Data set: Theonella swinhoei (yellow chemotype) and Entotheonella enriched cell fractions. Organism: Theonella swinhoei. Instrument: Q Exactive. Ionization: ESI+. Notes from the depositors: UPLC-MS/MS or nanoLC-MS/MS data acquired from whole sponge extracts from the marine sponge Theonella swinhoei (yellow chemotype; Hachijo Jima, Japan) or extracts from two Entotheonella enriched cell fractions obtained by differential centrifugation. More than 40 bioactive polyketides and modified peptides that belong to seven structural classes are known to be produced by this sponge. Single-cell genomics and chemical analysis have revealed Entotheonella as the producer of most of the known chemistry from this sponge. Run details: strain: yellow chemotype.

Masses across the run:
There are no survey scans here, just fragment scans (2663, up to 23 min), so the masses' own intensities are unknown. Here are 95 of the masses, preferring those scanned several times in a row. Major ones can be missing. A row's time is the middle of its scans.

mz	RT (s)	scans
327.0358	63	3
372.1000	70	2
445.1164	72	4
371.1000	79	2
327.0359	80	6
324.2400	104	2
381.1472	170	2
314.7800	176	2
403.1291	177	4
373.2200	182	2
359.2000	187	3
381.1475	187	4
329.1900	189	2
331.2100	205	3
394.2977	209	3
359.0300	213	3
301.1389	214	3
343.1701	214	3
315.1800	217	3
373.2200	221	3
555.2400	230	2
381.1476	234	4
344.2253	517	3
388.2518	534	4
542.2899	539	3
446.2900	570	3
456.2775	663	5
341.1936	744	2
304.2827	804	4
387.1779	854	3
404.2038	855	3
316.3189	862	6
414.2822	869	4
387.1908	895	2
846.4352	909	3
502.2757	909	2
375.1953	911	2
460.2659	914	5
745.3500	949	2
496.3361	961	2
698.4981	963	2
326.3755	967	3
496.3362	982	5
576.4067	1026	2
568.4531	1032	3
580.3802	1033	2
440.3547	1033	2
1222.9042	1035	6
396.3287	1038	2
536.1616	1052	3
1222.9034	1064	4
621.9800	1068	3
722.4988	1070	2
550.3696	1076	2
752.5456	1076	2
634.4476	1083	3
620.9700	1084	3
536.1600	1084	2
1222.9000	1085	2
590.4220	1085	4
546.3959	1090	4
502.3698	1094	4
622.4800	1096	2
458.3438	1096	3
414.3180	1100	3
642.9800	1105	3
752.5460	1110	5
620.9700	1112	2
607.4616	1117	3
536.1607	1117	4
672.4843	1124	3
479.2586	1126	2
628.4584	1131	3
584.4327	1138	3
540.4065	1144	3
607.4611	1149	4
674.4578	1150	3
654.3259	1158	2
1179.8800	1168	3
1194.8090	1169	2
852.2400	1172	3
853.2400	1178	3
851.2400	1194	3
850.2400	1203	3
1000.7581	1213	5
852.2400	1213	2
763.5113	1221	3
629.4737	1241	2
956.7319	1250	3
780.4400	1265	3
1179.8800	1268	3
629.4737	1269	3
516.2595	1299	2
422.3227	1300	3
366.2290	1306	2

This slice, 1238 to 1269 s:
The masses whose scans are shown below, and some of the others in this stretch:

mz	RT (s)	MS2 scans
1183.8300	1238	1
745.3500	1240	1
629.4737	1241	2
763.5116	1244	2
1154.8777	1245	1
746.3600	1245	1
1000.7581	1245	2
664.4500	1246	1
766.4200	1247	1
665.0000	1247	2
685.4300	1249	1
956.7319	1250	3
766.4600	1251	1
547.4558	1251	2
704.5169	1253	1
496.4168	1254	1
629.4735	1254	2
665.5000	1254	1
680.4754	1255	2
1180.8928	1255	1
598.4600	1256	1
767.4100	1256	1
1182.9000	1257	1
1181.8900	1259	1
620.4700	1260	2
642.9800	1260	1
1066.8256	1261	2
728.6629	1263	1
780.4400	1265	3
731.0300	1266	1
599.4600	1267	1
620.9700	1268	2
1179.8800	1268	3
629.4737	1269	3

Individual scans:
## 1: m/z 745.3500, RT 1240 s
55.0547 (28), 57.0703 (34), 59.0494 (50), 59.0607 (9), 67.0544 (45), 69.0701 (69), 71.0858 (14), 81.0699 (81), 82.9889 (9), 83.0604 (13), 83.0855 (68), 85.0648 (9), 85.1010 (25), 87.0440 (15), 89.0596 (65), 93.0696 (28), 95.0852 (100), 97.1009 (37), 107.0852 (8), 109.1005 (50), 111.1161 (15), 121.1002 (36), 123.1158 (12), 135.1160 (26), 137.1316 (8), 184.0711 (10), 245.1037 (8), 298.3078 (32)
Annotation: By mass alone: 137.1316 C10H17+, 135.1160 C10H15+, 123.1158 C9H15+, 121.1002 C9H13+, 111.1161 C8H15+, 109.1005 C8H13+, 107.0852 C8H11+, 97.1009 C7H13+, 95.0852 C7H11+, 93.0696 C7H9+, 89.0596 C4H9O2+, 87.0440 C4H7O2+, 85.1010 C6H13+, 85.0648 C5H9O+, 83.0855 C6H11+, 83.0604 C4H7N2+, 81.0699 C6H9+, 71.0858 C5H11+, 69.0701 C5H9+, 67.0544 C5H7+, 59.0607 C2H7N2+, 59.0494 C3H7O+. No confident formula. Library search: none.

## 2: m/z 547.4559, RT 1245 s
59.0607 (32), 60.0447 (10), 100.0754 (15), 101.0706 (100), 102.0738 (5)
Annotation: By mass alone: 101.0706 C4H9N2O+, 100.0754 C5H10NO+, 60.0447 C2H6NO+, 59.0607 C2H7N2+. Tentative formulas, best first: C37H59N2O+ 0.31. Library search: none.

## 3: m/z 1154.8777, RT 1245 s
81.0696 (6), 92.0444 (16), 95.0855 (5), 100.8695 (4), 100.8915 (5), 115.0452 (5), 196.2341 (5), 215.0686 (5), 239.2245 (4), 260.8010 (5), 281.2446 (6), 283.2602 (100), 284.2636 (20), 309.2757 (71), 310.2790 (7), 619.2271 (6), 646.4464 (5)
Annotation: By mass alone: 95.0855 C7H11+, 81.0696 C6H9+. No confident formula. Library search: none.

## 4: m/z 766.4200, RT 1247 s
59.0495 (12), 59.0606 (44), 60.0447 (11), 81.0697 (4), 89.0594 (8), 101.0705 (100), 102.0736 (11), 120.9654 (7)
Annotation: By mass alone: 101.0705 C4H9N2O+, 89.0594 C4H9O2+, 60.0447 C2H6NO+, 59.0606 C2H7N2+, 59.0495 C3H7O+. No confident formula. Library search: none.

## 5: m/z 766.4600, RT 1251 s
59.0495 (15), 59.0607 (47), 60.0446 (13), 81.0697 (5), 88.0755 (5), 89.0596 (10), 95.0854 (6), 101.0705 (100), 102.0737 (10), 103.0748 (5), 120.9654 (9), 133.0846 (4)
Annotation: By mass alone: 101.0705 C4H9N2O+, 95.0854 C7H11+, 89.0596 C4H9O2+, 60.0446 C2H6NO+, 59.0607 C2H7N2+. No confident formula. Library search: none.

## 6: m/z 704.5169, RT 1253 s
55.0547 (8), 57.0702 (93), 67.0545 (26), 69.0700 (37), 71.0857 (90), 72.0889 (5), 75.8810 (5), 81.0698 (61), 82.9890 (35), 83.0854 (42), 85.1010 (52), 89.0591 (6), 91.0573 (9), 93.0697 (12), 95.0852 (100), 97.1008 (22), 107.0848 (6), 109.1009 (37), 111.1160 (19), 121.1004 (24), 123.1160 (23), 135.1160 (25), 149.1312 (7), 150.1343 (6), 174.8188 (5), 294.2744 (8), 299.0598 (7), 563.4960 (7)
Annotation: Composition C38H75NO8P+; not identified further. Confidence 1.00.
Peak assignments: 55.0547: C4H7+; 57.0702: C4H9+; 67.0545: C5H7+; 69.0700: C5H9+; 71.0857: C5H11+; 81.0698: C6H9+; 82.9890: H4O3P+; 83.0854: C6H11+; 85.1010: C6H13+; 93.0697: C7H9+; 95.0852: C7H11+; 97.1008: C7H13+; 107.0848: C8H11+; 109.1009: C8H13+; 111.1160: C8H15+; 121.1004: C9H13+; 123.1160: C9H15+; 135.1160: C10H15+; 149.1312: C11H17+

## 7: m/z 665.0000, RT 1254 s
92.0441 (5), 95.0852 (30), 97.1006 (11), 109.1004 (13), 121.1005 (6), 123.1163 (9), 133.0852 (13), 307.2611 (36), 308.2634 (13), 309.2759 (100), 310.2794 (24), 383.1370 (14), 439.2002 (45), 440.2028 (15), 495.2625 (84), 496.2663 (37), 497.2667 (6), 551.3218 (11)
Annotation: By mass alone: 133.0852 C6H13O3+, 123.1163 C9H15+, 121.1005 C9H13+, 109.1004 C8H13+, 97.1006 C7H13+, 95.0852 C7H11+. No confident formula. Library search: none.

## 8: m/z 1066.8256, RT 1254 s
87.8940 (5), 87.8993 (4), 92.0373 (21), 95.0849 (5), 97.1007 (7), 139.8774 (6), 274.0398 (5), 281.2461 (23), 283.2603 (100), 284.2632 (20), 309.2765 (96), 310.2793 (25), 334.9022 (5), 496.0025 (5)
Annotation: Likely formula C58H112O15 ([M+NH4]+, ion C58H116NO15+). Confidence 0.71.
Candidates for C58H112O15 [M+NH4]+, with the chance of each: 18% CCCCCCCCC=CCCCCCCCC(=O)OCCOCCOCCOCCOCCOCCOCCOCCOCCOCCOCCOCCOC(=O)CCCCCCCCCCCCCCC (in silico); 82% other
Peak assignments: 95.0849: C7H11+; 97.1007: C7H13+; 281.2461: C18H33O2+; 283.2603: C18H35O2+; 309.2765: C20H37O2+

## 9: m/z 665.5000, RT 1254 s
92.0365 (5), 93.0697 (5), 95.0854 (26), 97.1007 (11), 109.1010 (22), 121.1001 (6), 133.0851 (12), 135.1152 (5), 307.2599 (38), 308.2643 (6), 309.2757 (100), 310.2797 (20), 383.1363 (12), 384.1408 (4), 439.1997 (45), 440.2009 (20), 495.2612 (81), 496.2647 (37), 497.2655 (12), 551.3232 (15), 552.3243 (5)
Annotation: By mass alone: 133.0851 C6H13O3+, 121.1001 C9H13+, 109.1010 C8H13+, 97.1007 C7H13+, 95.0854 C7H11+, 93.0697 C7H9+. No confident formula. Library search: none.

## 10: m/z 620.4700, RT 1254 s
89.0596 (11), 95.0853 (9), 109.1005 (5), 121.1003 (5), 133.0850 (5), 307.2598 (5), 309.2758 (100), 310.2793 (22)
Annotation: Likely formula C33H62O9 ([M+NH4]+, ion C33H66NO9+). Confidence 0.95.
Candidates for C33H62O9 [M+NH4]+, with the chance of each: 11% CCCCCCCCC=CCCCCCCCC(=O)OCCOCC(OCCO)C1CCC(OCCO)C1OCCO; 89% other
Peak assignments: 95.0853: C7H11+; 109.1005: C8H13+; 121.1003: C9H13+; 309.2758: C20H37O2+

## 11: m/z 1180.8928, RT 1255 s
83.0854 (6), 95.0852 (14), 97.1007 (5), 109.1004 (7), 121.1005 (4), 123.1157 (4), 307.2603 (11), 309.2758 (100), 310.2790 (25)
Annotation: Best ion formula, uncertain: C64H126NO17+. Confidence 0.57.
Candidates for C64H122O17 [M+NH4]+, with the chance of each: 17% CCCCCCCCC=CCCCCCCCC(=O)OCCOCCOCCOCCOCCOCCOCCOCCOCCOCCOCCOCCOCCOCCOC(=O)CCCCCCCC=CCCCCCCCC (in silico); 83% other
Peak assignments: 83.0854: C6H11+; 95.0852: C7H11+; 97.1007: C7H13+; 109.1004: C8H13+; 121.1005: C9H13+; 123.1157: C9H15+; 307.2603: C20H35O2+; 309.2758: C20H37O2+

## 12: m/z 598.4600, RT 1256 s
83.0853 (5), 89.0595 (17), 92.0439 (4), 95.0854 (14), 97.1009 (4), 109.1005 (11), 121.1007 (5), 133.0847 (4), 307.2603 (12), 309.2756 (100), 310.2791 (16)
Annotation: By mass alone: 109.1005 C8H13+, 95.0854 C7H11+, 89.0595 C4H9O2+. Tentative formulas, best first: C32H65NNaO7+ 0.31. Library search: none.

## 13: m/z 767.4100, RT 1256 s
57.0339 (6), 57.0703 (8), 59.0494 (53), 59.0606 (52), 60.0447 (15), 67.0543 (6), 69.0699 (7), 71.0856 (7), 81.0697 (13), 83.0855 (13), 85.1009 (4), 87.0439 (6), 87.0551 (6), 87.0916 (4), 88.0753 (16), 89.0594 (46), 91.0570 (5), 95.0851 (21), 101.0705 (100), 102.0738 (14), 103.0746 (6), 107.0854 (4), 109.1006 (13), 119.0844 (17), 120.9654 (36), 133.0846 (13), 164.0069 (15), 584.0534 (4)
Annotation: By mass alone: 119.0844 C9H11+, 109.1006 C8H13+, 101.0705 C4H9N2O+, 95.0851 C7H11+, 89.0594 C4H9O2+, 88.0753 C4H10NO+, 87.0551 C3H7N2O+, 87.0439 C4H7O2+, 83.0855 C6H11+, 81.0697 C6H9+, 71.0856 C5H11+, 69.0699 C5H9+, 67.0543 C5H7+, 60.0447 C2H6NO+, 59.0606 C2H7N2+, 59.0494 C3H7O+. No confident formula. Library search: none.

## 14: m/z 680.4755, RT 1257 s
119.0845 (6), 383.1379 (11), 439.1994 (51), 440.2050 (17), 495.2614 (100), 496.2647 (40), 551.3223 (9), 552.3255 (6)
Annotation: [M+NH4]+ of C42H63O4P; a weak lead is Tris(2,4-di-tert-butylphenyl)phosphate, CC(C)(C)c1ccc(OP(=O)(Oc2ccc(C(C)(C)C)cc2C(C)(C)C)Oc2ccc(C(C)(C)C)cc2C(C)(C)C)c(C(C)(C)C)c1 or something close to it. Confidence 0.61.
Candidates for C42H63O4P [M+NH4]+, with the chance of each: 47% Tris(2,4-di-tert-butylphenyl)phosphate, CC(C)(C)c1ccc(OP(=O)(Oc2ccc(C(C)(C)C)cc2C(C)(C)C)Oc2ccc(C(C)(C)C)cc2C(C)(C)C)c(C(C)(C)C)c1; 3% tris(3,5-ditert-butylphenyl) phosphate, CC(C)(C)c1cc(OP(=O)(Oc2cc(C(C)(C)C)cc(C(C)(C)C)c2)Oc2cc(C(C)(C)C)cc(C(C)(C)C)c2)cc(C(C)(C)C)c1; 50% other
Peak assignments: 119.0845: C9H11+; 383.1379: C22H24O4P+; 439.1994: C26H32O4P+; 495.2614: C30H40O4P+

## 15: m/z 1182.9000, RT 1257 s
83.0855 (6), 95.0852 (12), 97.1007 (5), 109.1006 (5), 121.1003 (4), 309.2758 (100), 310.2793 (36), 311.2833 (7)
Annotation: By mass alone: 97.1007 C7H13+, 95.0852 C7H11+, 83.0855 C6H11+. No confident formula. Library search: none.

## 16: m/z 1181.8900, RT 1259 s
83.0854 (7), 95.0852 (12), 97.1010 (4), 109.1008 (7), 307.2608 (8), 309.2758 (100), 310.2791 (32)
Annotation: By mass alone: 109.1008 C8H13+, 95.0852 C7H11+, 83.0854 C6H11+. No confident formula. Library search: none.

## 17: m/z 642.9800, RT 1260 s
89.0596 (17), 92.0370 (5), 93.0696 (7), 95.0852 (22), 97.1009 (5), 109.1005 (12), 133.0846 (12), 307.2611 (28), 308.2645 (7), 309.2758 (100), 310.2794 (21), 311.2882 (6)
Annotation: By mass alone: 109.1005 C8H13+, 95.0852 C7H11+, 93.0696 C7H9+, 89.0596 C4H9O2+. No confident formula. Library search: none.

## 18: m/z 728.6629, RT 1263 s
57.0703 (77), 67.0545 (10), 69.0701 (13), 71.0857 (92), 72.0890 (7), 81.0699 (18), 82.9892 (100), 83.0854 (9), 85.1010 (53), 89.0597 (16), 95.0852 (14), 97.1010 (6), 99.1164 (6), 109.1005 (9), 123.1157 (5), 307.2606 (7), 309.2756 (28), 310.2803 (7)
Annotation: By mass alone: 123.1157 C9H15+, 109.1005 C8H13+, 99.1164 C7H15+, 97.1010 C7H13+, 95.0852 C7H11+, 89.0597 C4H9O2+, 85.1010 C6H13+, 83.0854 C6H11+, 81.0699 C6H9+, 71.0857 C5H11+, 69.0701 C5H9+, 67.0545 C5H7+. No confident formula. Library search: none.

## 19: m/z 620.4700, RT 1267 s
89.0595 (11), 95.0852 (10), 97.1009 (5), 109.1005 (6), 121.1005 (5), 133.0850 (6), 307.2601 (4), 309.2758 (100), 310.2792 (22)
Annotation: Likely formula C33H62O9 ([M+NH4]+, ion C33H66NO9+). Confidence 0.95.
Candidates for C33H62O9 [M+NH4]+, with the chance of each: 11% CCCCCCCCC=CCCCCCCCC(=O)OCCOCC(OCCO)C1CCC(OCCO)C1OCCO; 89% other
Peak assignments: 95.0852: C7H11+; 97.1009: C7H13+; 109.1005: C8H13+; 121.1005: C9H13+; 307.2601: C20H35O2+; 309.2758: C20H37O2+

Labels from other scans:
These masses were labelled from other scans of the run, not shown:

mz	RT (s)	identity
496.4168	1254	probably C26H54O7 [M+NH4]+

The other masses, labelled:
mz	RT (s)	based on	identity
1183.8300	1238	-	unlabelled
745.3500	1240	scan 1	unlabelled
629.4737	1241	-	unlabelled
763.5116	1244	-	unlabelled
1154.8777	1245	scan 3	unlabelled
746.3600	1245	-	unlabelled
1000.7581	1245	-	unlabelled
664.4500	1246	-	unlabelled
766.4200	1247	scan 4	unlabelled
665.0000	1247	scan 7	unlabelled
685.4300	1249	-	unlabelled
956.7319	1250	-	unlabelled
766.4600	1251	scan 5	unlabelled
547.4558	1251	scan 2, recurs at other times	unlabelled (perhaps background, or a peak's tail)
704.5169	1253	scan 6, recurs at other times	C38H75NO8P+ (perhaps background, or a peak's tail)
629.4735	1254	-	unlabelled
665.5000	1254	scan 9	unlabelled
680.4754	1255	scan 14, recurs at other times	tentatively Tris(2,4-di-tert-butylphenyl)phosphate or an isomer, C42H63O4P [M+NH4]+, usually a lab contaminant (perhaps background, or a peak's tail)
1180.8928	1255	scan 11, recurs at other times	tentatively C64H126NO17+ (perhaps background, or a peak's tail)
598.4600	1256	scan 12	unlabelled
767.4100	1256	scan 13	unlabelled
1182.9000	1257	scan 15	unlabelled
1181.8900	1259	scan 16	unlabelled
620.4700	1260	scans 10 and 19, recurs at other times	probably C33H62O9 [M+NH4]+ (perhaps background, or a peak's tail)
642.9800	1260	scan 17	unlabelled
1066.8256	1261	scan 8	probably C58H112O15 [M+NH4]+
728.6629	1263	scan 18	unlabelled
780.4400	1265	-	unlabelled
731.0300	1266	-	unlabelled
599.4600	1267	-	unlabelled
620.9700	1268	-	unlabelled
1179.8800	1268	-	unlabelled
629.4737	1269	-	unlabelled